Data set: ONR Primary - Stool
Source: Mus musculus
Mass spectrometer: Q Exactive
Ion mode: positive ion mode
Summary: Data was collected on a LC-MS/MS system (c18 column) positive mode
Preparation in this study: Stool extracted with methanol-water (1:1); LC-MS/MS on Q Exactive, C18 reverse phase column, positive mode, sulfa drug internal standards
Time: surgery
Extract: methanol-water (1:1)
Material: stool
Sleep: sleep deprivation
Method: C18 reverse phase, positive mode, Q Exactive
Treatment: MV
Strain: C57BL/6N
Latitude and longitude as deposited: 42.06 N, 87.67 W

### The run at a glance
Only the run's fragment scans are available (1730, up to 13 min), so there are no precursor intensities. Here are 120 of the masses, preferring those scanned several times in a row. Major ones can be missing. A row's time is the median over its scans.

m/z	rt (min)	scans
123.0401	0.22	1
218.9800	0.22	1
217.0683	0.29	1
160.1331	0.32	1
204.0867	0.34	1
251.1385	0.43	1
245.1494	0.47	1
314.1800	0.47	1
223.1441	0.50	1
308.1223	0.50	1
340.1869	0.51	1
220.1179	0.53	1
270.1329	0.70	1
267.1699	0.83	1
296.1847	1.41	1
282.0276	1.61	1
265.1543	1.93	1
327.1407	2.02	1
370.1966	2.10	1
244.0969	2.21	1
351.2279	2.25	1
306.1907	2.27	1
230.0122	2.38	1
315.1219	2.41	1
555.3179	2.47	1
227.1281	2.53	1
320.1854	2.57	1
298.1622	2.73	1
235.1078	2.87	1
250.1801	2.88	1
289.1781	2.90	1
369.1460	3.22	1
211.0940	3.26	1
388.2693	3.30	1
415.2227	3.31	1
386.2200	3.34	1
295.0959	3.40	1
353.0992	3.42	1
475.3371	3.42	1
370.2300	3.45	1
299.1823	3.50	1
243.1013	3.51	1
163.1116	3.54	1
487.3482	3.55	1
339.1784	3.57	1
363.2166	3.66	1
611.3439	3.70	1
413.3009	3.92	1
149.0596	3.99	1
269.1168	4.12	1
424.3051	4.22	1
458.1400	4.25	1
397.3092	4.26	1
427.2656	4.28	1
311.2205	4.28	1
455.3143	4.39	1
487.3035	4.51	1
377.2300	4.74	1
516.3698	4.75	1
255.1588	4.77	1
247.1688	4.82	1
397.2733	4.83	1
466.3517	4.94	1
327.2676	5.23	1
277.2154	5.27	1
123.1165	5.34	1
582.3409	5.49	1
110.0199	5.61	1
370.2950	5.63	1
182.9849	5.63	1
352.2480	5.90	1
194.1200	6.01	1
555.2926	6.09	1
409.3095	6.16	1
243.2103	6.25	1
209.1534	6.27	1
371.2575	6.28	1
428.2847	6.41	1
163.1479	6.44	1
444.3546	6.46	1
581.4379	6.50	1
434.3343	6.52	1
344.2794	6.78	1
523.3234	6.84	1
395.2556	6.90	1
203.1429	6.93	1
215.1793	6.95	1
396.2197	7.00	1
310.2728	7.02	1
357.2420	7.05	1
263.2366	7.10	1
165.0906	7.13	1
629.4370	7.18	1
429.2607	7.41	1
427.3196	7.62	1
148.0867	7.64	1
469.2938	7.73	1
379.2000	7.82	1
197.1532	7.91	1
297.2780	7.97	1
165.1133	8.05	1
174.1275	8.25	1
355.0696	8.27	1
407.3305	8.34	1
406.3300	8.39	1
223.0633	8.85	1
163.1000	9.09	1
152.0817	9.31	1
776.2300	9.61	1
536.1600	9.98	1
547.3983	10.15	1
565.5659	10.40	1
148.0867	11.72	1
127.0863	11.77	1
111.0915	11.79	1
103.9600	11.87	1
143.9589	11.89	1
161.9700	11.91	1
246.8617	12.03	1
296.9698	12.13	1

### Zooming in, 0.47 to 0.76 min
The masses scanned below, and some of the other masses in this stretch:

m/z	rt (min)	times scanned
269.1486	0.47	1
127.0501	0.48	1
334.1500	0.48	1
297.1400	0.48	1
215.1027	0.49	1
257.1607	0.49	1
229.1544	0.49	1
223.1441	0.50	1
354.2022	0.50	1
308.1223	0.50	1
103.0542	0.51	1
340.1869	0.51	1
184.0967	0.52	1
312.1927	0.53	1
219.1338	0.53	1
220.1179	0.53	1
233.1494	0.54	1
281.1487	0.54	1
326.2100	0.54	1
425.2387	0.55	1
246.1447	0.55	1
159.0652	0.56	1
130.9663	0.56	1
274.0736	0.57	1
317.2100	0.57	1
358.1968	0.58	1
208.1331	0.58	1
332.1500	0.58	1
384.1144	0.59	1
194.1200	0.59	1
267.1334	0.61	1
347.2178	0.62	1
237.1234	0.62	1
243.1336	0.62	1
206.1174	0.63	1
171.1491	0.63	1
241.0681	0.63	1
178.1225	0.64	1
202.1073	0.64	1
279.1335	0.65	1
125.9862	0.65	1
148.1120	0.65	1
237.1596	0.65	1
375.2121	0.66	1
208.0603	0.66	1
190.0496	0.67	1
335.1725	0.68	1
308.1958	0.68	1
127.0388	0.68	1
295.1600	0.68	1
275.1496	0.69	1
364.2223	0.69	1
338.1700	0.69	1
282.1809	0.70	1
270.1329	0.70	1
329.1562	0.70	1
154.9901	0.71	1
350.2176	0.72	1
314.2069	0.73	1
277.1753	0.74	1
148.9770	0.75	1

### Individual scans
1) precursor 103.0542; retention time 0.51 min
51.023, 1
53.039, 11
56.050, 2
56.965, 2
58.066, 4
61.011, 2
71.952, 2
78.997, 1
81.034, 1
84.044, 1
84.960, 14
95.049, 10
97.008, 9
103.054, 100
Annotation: The ion is C8H7+. This ion alone may not settle the call.

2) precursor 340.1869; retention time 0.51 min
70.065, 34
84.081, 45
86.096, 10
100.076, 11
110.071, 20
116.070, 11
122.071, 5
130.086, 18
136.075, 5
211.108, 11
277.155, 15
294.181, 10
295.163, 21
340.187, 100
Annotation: Best ion formula, uncertain: C16H26N3O5+.
Assigned peaks:
- 340.187: C16H26N3O5+ (precursor)
- 294.181: C15H24N3O3+ (CH2O2 lost)
- 277.155: C15H21N2O3+ (CH5NO2 lost)
- 211.108: C10H15N2O3+
- 136.075: C8H10NO+
- 130.086: C6H12NO2+
- 122.071: C6H8N3+
- 116.070: C5H10NO2+
- 110.071: C5H8N3+
- 100.076: C5H10NO+
- 86.096: C5H12N+
- 84.081: C5H10N+
- 70.065: C4H8N+

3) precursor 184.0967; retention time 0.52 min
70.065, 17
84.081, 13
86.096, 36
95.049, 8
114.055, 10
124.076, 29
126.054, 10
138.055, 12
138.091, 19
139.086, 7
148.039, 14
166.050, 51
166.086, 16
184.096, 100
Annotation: The ion is C9H14NO3+. May be an in-source fragment.
Assigned peaks:
- 184.096: C9H14NO3+ (precursor)
- 166.086: C9H12NO2+ (H2O lost)
- 138.091: C8H12NO+ (CH2O2 lost)
- 138.055: C7H8NO2+ (C2H6O lost)
- 126.054: C6H8NO2+ (C3H6O lost)
- 124.076: C7H10NO+ (C2H4O2 lost)
- 114.055: C5H8NO2+ (C4H6O lost)
- 95.049: C6H7O+ (C3H7NO2 lost)
- 86.096: C5H12N+ (C4H2O3 lost)
- 84.081: C5H10N+
- 70.065: C4H8N+

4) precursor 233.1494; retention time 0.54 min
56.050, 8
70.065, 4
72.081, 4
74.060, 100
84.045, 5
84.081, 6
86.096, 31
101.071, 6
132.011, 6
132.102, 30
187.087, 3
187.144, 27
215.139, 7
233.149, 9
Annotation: Likely formula C10H20N2O4 ([M+H]+, ion C10H21N2O4+). Class: Carboxylic acids and derivatives.
Assigned peaks:
- 233.149: C10H21N2O4+ (precursor)
- 215.139: C10H19N2O3+ (H2O lost)
- 187.144: C9H19N2O2+ (CH2O2 lost)
- 132.102: C6H14NO2+
- 101.071: C4H9N2O+
- 86.096: C5H12N+
- 84.081: C5H10N+
- 84.045: C4H6NO+
- 74.060: C3H8NO+
- 56.050: C3H6N+

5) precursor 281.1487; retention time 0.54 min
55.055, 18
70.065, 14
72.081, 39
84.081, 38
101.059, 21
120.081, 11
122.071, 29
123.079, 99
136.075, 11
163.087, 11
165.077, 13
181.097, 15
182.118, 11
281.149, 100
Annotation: Best ion formula, uncertain: C14H21N2O4+.
Structure candidates for C14H20N2O4 [M+H]+, most likely first:
- 2-(5-aminopentanoylamino)-3-(4-hydroxyphenyl)propanoic acid, NCCCCC(=O)NC(Cc1ccc(O)cc1)C(=O)O (21%)
- Val-Tyr, CC(C)C(N)C(=O)NC(Cc1ccc(O)cc1)C(=O)O (15%)
- not listed (64%)
Assigned peaks:
- 281.149: C14H21N2O4+ (precursor)
- 182.118: C10H16NO2+ (C4H5NO2 lost)
- 181.097: C9H13N2O2+
- 163.087: C9H11N2O+
- 136.075: C8H10NO+
- 120.081: C8H10N+
- 101.059: C5H9O2+
- 84.081: C5H10N+
- 72.081: C4H10N+
- 70.065: C4H8N+
- 55.055: C4H7+

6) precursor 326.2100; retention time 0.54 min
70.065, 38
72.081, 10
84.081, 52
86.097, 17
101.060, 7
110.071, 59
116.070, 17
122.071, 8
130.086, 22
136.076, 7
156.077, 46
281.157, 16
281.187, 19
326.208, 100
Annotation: Small ions: 136.076 C8H10NO+, 130.086 C6H12NO2+, 122.071 C6H8N3+, 116.070 C5H10NO2+, 110.071 C5H8N3+, 101.060 C5H9O2+, 86.097 C5H12N+, 84.081 C5H10N+, 72.081 C4H10N+, 70.065 C4H8N+. Possible markers: 110.071 (histidine immonium), 86.097 (leucine or isoleucine immonium), 84.081 (lysine or pipecolate immonium). Tentative formulas, best first: C13H32N3O4S+ 0.21.

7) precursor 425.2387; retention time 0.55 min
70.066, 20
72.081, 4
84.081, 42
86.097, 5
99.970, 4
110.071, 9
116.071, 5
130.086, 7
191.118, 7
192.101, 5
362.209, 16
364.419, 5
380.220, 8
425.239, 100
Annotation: Likely formula C10H16N2O3 ([2M+H]+, ion C20H33N4O6+). This ion alone may not settle the call.
Assigned peaks:
- 425.239: C20H33N4O6+ (precursor)
- 192.101: C11H14NO2+
- 191.118: C11H15N2O+
- 130.086: C6H12NO2+
- 116.071: C5H10NO2+
- 110.071: C5H8N3+
- 86.097: C5H12N+
- 84.081: C5H10N+
- 72.081: C4H10N+
- 70.066: C4H8N+

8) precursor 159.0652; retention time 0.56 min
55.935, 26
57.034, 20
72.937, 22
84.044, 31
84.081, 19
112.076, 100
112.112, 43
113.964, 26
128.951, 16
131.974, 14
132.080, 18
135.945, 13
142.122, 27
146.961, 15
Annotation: Small ions: 84.044 C4H6NO+, 57.034 C3H5O+. Possible markers: 84.044 (glutamate or glutamine fragment).

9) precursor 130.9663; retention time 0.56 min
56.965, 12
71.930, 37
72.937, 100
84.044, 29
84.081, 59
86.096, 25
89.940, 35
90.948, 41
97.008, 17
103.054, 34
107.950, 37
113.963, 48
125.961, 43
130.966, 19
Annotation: Reads as inorganic or metal-containing ion.

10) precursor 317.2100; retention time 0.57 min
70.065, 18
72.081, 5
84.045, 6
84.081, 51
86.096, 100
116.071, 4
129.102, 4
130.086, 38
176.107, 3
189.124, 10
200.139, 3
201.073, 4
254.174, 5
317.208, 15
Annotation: Small ions: 86.096 C5H12N+, 84.081 C5H10N+, 84.045 C4H6NO+, 70.065 C4H8N+. Possible markers: 86.096 (leucine or isoleucine immonium), 84.081 (lysine or pipecolate immonium), 70.065 (proline immonium).

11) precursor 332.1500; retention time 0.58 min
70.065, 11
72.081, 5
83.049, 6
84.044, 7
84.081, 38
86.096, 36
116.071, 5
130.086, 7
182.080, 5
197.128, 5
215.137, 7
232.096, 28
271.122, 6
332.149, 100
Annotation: Best ion formula, uncertain: C18H22NO5+.
Assigned peaks:
- 332.149: C18H22NO5+ (precursor)
- 232.096: C13H14NO3+
- 130.086: C6H12NO2+
- 116.071: C5H10NO2+
- 86.096: C5H12N+
- 84.081: C5H10N+
- 84.044: C4H6NO+
- 83.049: C5H7O+
- 72.081: C4H10N+
- 70.065: C4H8N+

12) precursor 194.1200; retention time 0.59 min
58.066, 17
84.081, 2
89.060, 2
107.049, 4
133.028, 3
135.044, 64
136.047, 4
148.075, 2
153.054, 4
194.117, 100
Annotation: Likely formula C11H15NO2 ([M+H]+, ion C11H16NO2+).
Structure candidates for C11H15NO2 [M+H]+, most likely first:
- Butyl 4-aminobenzoate, CCCCOC(=O)c1ccc(N)cc1 (19%)
- pentyl pyridine-4-carboxylate, CCCCCOC(=O)c1ccncc1 (4%)
- not listed (77%)
Assigned peaks:
- 194.117: C11H16NO2+ (precursor)
- 135.044: C8H7O2+ (C3H9N lost)
- 107.049: C7H7O+ (C4H9NO lost)
- 58.066: C3H8N+

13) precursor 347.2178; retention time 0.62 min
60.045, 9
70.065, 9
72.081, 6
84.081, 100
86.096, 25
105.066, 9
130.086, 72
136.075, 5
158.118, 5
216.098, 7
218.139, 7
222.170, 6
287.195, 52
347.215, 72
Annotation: Likely formula C16H30N2O6 ([M+H]+, ion C16H31N2O6+). Class: Carboxylic acids and derivatives.
Assigned peaks:
- 347.215: C16H31N2O6+ (precursor)
- 287.195: C14H27N2O4+ (C2H4O2 lost)
- 222.170: C10H24NO4+
- 218.139: C10H20NO4+
- 158.118: C8H16NO2+
- 136.075: C8H10NO+
- 130.086: C6H12NO2+
- 105.066: C3H9N2O2+
- 86.096: C5H12N+
- 84.081: C5H10N+
- 72.081: C4H10N+
- 70.065: C4H8N+
- 60.045: C2H6NO+

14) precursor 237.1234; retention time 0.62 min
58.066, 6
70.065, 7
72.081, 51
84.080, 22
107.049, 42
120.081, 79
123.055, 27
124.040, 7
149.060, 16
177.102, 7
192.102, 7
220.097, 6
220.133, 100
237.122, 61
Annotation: Likely formula C12H16N2O3 ([M+H]+, ion C12H17N2O3+).
Assigned peaks:
- 237.122: C12H17N2O3+ (precursor)
- 220.097: C12H14NO3+ (NH3 lost)
- 192.102: C11H14NO2+ (CH3NO lost)
- 177.102: C10H13N2O+ (C2H4O2 lost)
- 149.060: C9H9O2+ (C3H8N2O lost)
- 124.040: C6H6NO2+
- 123.055: C6H7N2O+
- 120.081: C8H10N+
- 107.049: C7H7O+
- 84.080: C5H10N+
- 72.081: C4H10N+
- 70.065: C4H8N+
- 58.066: C3H8N+

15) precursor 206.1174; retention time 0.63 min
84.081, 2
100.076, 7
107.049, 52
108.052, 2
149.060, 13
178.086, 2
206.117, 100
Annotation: Likely formula C12H15NO2 ([M+H]+, ion C12H16NO2+).
Structure candidates, most likely first:
- N-cyclopropyl-3-(4-hydroxyphenyl)propanamide, O=C(CCc1ccc(O)cc1)NC1CC1 as [M+H]+ (43%)
- O=C(CCc1ccc(O)cc1)NCCCO as [M+H-H2O]+ (in silico) (3%)
- not listed (54%)
Assigned peaks:
- 206.117: C12H16NO2+ (precursor)
- 149.060: C9H9O2+ (C3H7N lost)
- 107.049: C7H7O+ (C5H9NO lost)
- 100.076: C5H10NO+

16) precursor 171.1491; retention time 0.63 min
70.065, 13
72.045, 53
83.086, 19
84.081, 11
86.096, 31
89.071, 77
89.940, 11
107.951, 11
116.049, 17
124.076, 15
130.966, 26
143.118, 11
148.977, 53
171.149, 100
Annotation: [M+H]+ of C9H18N2O; best candidate, uncertain: 3-Cyclohexyl-1,1-dimethylurea, CN(C)C(=O)NC1CCCCC1.
Structure candidates for C9H18N2O [M+H]+, most likely first:
- 3-Cyclohexyl-1,1-dimethylurea, CN(C)C(=O)NC1CCCCC1 (55%)
- not listed (45%)
Assigned peaks:
- 171.149: C9H19N2O+ (precursor)
- 143.118: C7H15N2O+ (C2H4 lost)
- 89.071: C3H9N2O+ (C6H10 lost)
- 86.096: C5H12N+ (C4H7NO lost)
- 84.081: C5H10N+ (C4H9NO lost)
- 83.086: C6H11+ (C3H8N2O lost)
- 72.045: C3H6NO+ (C6H13N lost)
- 70.065: C4H8N+

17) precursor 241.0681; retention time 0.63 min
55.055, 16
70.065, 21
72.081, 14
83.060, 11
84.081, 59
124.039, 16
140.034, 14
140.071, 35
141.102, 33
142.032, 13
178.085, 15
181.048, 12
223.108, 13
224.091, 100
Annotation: Losses from the precursor: C2H4O2 to 181.048. Small ions: 83.060 C4H7N2+, 70.065 C4H8N+, 55.055 C4H7+. Possible markers: 70.065 (proline immonium).

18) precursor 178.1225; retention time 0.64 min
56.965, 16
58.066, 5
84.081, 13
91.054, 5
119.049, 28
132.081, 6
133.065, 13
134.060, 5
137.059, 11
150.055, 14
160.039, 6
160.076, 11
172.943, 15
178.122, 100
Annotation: The ion is C11H16NO+. A better scan would help confirm this.

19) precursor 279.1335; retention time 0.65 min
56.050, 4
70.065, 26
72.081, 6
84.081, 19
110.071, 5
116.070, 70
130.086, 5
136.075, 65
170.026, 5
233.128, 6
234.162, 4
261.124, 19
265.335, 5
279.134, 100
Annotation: Likely tyrosyl-proline, NC(Cc1ccc(O)cc1)C(=O)N1CCCC1C(=O)O or a close isomer (C14H18N2O4, [M+H]+). Class: Carboxylic acids and derivatives.
Assigned peaks:
- 279.134: C14H19N2O4+ (precursor)
- 261.124: C14H17N2O3+ (H2O lost)
- 233.128: C13H17N2O2+ (CH2O2 lost)
- 136.075: C8H10NO+
- 130.086: C6H12NO2+
- 116.070: C5H10NO2+
- 84.081: C5H10N+
- 72.081: C4H10N+
- 70.065: C4H8N+
- 56.050: C3H6N+

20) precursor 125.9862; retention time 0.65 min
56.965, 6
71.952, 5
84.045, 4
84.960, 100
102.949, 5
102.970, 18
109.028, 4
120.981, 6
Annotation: Probably not a sample metabolite as such: calcium adduct ion, CaC3H4NO2+.

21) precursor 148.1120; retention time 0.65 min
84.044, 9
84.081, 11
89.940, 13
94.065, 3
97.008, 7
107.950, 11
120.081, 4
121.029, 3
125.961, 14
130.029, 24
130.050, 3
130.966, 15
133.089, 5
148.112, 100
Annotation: The ion is C10H14N+. May be an in-source fragment.

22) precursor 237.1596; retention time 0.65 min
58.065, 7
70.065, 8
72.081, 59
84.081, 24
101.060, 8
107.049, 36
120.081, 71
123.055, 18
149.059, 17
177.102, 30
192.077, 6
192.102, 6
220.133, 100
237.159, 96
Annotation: [M+H]+ of C13H20N2O2; best candidate, uncertain: N-(4-aminobutyl)-3-(4-hydroxyphenyl)propanimidic acid, NCCCCNC(=O)CCc1ccc(O)cc1.
Structure candidates for C13H20N2O2 [M+H]+, most likely first:
- N-(4-aminobutyl)-3-(4-hydroxyphenyl)propanimidic acid, NCCCCNC(=O)CCc1ccc(O)cc1 (61%)
- N-(4-aminobutyl)-3-(2-hydroxyphenyl)propanamide, NCCCCNC(=O)CCc1ccccc1O (4%)
- not listed (35%)
Assigned peaks:
- 237.159: C13H21N2O2+ (precursor)
- 220.133: C13H18NO2+ (NH3 lost)
- 192.102: C11H14NO2+ (C2H7N lost)
- 177.102: C10H13N2O+ (C3H8O lost)
- 149.059: C9H9O2+ (C4H12N2 lost)
- 123.055: C6H7N2O+
- 120.081: C8H10N+
- 107.049: C7H7O+
- 101.060: C5H9O2+
- 84.081: C5H10N+
- 72.081: C4H10N+
- 70.065: C4H8N+
- 58.065: C3H8N+

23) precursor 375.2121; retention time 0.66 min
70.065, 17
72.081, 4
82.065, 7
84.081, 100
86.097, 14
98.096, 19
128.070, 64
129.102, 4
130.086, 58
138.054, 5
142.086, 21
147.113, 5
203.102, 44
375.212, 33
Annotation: Best ion formula, uncertain: C17H31N2O7+. This ion alone may not settle the call.
Assigned peaks:
- 375.212: C17H31N2O7+ (precursor)
- 203.102: C8H15N2O4+
- 147.113: C6H15N2O2+
- 142.086: C7H12NO2+
- 138.054: C7H8NO2+
- 130.086: C6H12NO2+
- 129.102: C6H13N2O+
- 128.070: C6H10NO2+
- 98.096: C6H12N+
- 86.097: C5H12N+
- 84.081: C5H10N+
- 82.065: C5H8N+
- 72.081: C4H10N+
- 70.065: C4H8N+

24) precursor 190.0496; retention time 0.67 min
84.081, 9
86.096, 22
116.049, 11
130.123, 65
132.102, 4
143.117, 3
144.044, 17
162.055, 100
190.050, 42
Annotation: [M+H]+ of C10H7NO3; best candidate, uncertain: Kynurenic acid, O=C(O)c1cc(=O)c2ccccc2[nH]1. Class: Quinolines and derivatives.
Structure candidates for C10H7NO3 [M+H]+, most likely first:
- Kynurenic acid, O=C(O)c1cc(=O)c2ccccc2[nH]1 (67%)
- 8-hydroxy-2-quinolinecarboxylic acid, O=C(O)c1ccc2cccc(O)c2n1 (5%)
- 3-Hydroxyquinoline-2-carboxylic acid, O=C(O)c1nc2ccccc2cc1O (3%)
- not listed (25%)
Assigned peaks:
- 190.050: C10H8NO3+ (precursor)
- 162.055: C9H8NO2+ (CO lost)
- 144.044: C9H6NO+ (CH2O2 lost)
- 116.049: C8H6N+ (C2H2O3 lost)

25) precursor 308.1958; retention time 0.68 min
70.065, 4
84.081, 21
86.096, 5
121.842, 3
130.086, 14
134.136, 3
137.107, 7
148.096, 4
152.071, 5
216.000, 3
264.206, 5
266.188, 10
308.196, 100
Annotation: Best ion formula, uncertain: C16H26N3O3+.
Assigned peaks:
- 308.196: C16H26N3O3+ (precursor)
- 264.206: C15H26N3O+ (CO2 lost)
- 152.071: C8H10NO2+
- 148.096: C6H14NO3+
- 137.107: C8H13N2+
- 130.086: C6H12NO2+
- 86.096: C5H12N+
- 84.081: C5H10N+
- 70.065: C4H8N+

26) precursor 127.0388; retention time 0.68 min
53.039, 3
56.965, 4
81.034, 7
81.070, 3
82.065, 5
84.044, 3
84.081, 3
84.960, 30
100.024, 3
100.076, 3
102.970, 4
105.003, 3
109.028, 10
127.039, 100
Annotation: The ion is C6H7O3+.

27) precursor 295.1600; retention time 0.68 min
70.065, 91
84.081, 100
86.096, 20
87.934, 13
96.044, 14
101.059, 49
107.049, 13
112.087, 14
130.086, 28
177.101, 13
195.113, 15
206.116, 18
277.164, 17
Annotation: Small ions: 130.086 C6H12NO2+, 112.087 C5H10N3+, 96.044 C5H6NO+, 86.096 C5H12N+, 84.081 C5H10N+, 70.065 C4H8N+. Possible markers: 86.096 (leucine or isoleucine immonium), 84.081 (lysine or pipecolate immonium), 70.065 (proline immonium). Tentative formulas, best first: C10H23N4O6+ 0.23.

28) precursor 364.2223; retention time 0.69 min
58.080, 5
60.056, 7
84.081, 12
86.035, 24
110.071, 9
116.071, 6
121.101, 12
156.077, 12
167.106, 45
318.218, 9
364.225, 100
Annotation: Best ion formula, uncertain: C19H30N3O4+. A better scan would help confirm this.
Assigned peaks:
- 364.225: C19H30N3O4+ (precursor)
- 318.218: C18H28N3O2+ (CH2O2 lost)
- 167.106: C10H15O2+
- 156.077: C6H10N3O2+
- 121.101: C9H13+
- 116.071: C5H10NO2+
- 110.071: C5H8N3+
- 84.081: C5H10N+

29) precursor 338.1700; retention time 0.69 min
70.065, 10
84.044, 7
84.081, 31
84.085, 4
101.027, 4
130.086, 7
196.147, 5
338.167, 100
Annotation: Small ions: 130.086 C6H12NO2+, 84.081 C5H10N+, 84.044 C4H6NO+, 70.065 C4H8N+. Possible markers: 84.081 (lysine or pipecolate immonium), 84.044 (glutamate or glutamine fragment), 70.065 (proline immonium). Tentative formulas, best first: C16H24N3O5+ 0.19.

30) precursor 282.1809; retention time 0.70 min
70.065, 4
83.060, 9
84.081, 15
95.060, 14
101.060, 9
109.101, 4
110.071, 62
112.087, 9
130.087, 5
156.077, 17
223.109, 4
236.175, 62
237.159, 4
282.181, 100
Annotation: Likely 3-(1H-imidazol-5-yl)-2-(octanoylamino)propanoic acid, CCCCCCCC(=O)NC(Cc1cnc[nH]1)C(=O)O or a close isomer (C14H23N3O3, [M+H]+). Class: Carboxylic acids and derivatives.
Structure candidates for C14H23N3O3 [M+H]+, most likely first:
- 3-(1H-imidazol-5-yl)-2-(octanoylamino)propanoic acid, CCCCCCCC(=O)NC(Cc1cnc[nH]1)C(=O)O (21%)
- not listed (79%)
Assigned peaks:
- 282.181: C14H24N3O3+ (precursor)
- 237.159: C13H21N2O2+ (CH3NO lost)
- 236.175: C13H22N3O+ (CH2O2 lost)
- 156.077: C6H10N3O2+
- 130.087: C6H12NO2+
- 112.087: C5H10N3+
- 110.071: C5H8N3+
- 109.101: C8H13+
- 101.060: C5H9O2+
- 95.060: C5H7N2+
- 84.081: C5H10N+
- 83.060: C4H7N2+
- 70.065: C4H8N+

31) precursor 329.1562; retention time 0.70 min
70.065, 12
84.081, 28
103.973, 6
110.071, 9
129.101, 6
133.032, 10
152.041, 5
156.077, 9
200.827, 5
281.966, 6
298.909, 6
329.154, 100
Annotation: Small ions: 156.077 C6H10N3O2+, 110.071 C5H8N3+, 84.081 C5H10N+, 70.065 C4H8N+. Possible markers: 110.071 (histidine immonium), 84.081 (lysine or pipecolate immonium), 70.065 (proline immonium).

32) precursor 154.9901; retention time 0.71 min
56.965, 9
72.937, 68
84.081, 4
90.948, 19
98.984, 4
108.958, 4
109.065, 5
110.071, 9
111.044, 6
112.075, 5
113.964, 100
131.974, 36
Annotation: Reads as inorganic or metal-containing ion.

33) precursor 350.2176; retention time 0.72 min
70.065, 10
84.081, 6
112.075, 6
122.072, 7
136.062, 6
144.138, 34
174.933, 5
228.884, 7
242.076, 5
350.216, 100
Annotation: Small ions: 144.138 C8H18NO+, 136.062 C5H6N5+, 112.075 C6H10NO+, 84.081 C5H10N+, 70.065 C4H8N+. Possible markers: 136.062 (protonated adenine), 84.081 (lysine or pipecolate immonium), 70.065 (proline immonium). Tentative formulas, best first: C17H28N5O3+ 0.23; C16H32NO7+ 0.16.

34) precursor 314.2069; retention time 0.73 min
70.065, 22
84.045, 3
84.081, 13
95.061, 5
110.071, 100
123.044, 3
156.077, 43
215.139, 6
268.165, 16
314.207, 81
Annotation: Likely formula C15H27N3O4 ([M+H]+, ion C15H28N3O4+). A better scan would help confirm this.
Assigned peaks:
- 314.207: C15H28N3O4+ (precursor)
- 268.165: C13H22N3O3+ (C2H6O lost)
- 215.139: C10H19N2O3+ (C5H9NO lost)
- 156.077: C6H10N3O2+
- 110.071: C5H8N3+
- 95.061: C5H7N2+
- 84.081: C5H10N+
- 70.065: C4H8N+

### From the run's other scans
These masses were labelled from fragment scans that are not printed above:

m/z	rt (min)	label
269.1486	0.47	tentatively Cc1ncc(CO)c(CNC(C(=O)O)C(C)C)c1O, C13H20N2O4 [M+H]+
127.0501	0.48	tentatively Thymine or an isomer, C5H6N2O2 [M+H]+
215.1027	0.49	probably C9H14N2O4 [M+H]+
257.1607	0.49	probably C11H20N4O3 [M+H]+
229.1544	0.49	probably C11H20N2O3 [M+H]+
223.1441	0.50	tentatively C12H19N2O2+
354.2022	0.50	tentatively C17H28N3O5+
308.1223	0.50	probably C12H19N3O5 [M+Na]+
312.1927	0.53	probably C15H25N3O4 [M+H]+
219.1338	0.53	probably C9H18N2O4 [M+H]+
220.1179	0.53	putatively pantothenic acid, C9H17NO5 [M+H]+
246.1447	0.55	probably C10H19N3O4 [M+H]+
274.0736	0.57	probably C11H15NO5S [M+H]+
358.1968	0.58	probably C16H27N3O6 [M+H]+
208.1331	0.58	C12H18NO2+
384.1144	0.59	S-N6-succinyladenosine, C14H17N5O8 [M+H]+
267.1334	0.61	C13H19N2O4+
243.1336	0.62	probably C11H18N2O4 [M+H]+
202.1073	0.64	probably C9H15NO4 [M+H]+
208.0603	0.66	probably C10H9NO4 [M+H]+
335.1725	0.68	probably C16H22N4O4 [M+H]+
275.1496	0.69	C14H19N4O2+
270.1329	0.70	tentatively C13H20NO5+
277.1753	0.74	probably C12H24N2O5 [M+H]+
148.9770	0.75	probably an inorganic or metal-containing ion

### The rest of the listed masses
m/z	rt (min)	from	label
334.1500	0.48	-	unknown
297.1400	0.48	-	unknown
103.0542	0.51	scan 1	probably C8H7+
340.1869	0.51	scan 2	tentatively C16H26N3O5+
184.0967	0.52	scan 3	C9H14NO3+
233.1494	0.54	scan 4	probably C10H20N2O4 [M+H]+
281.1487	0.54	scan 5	tentatively C14H21N2O4+
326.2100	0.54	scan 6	unknown
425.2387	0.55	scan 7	probably C10H16N2O3 [2M+H]+
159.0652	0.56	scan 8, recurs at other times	unknown (perhaps background, or a peak's tail)
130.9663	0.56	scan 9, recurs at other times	probably an inorganic or metal-containing ion (perhaps background, or a peak's tail)
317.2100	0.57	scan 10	unknown
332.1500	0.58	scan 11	tentatively C18H22NO5+
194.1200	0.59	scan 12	probably C11H15NO2 [M+H]+
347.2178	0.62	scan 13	probably C16H30N2O6 [M+H]+
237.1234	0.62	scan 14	probably C12H16N2O3 [M+H]+
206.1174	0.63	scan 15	probably C12H15NO2 [M+H]+
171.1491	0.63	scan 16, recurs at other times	tentatively 3-Cyclohexyl-1,1-dimethylurea, C9H18N2O [M+H]+ (perhaps background, or a peak's tail)
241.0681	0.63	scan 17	unknown
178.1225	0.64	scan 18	probably C11H16NO+
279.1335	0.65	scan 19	likely tyrosyl-proline or an isomer, C14H18N2O4 [M+H]+
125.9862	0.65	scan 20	probably a calcium adduct ion
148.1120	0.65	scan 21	probably C10H14N+
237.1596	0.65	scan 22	tentatively N-(4-aminobutyl)-3-(4-hydroxyphenyl)propanimidic acid, C13H20N2O2 [M+H]+
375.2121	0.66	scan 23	tentatively C17H31N2O7+
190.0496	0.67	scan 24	tentatively Kynurenic acid, C10H7NO3 [M+H]+
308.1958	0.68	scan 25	tentatively C16H26N3O3+
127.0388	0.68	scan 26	probably C6H7O3+
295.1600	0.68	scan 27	unknown
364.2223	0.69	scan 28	tentatively C19H30N3O4+
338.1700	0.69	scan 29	unknown
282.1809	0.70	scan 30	likely 3-(1H-imidazol-5-yl)-2-(octanoylamino)propanoic acid or an isomer, C14H23N3O3 [M+H]+
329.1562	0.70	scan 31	unknown
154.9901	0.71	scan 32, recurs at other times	probably an inorganic or metal-containing ion (perhaps background, or a peak's tail)
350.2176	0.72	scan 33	unknown
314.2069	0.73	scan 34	probably C15H27N3O4 [M+H]+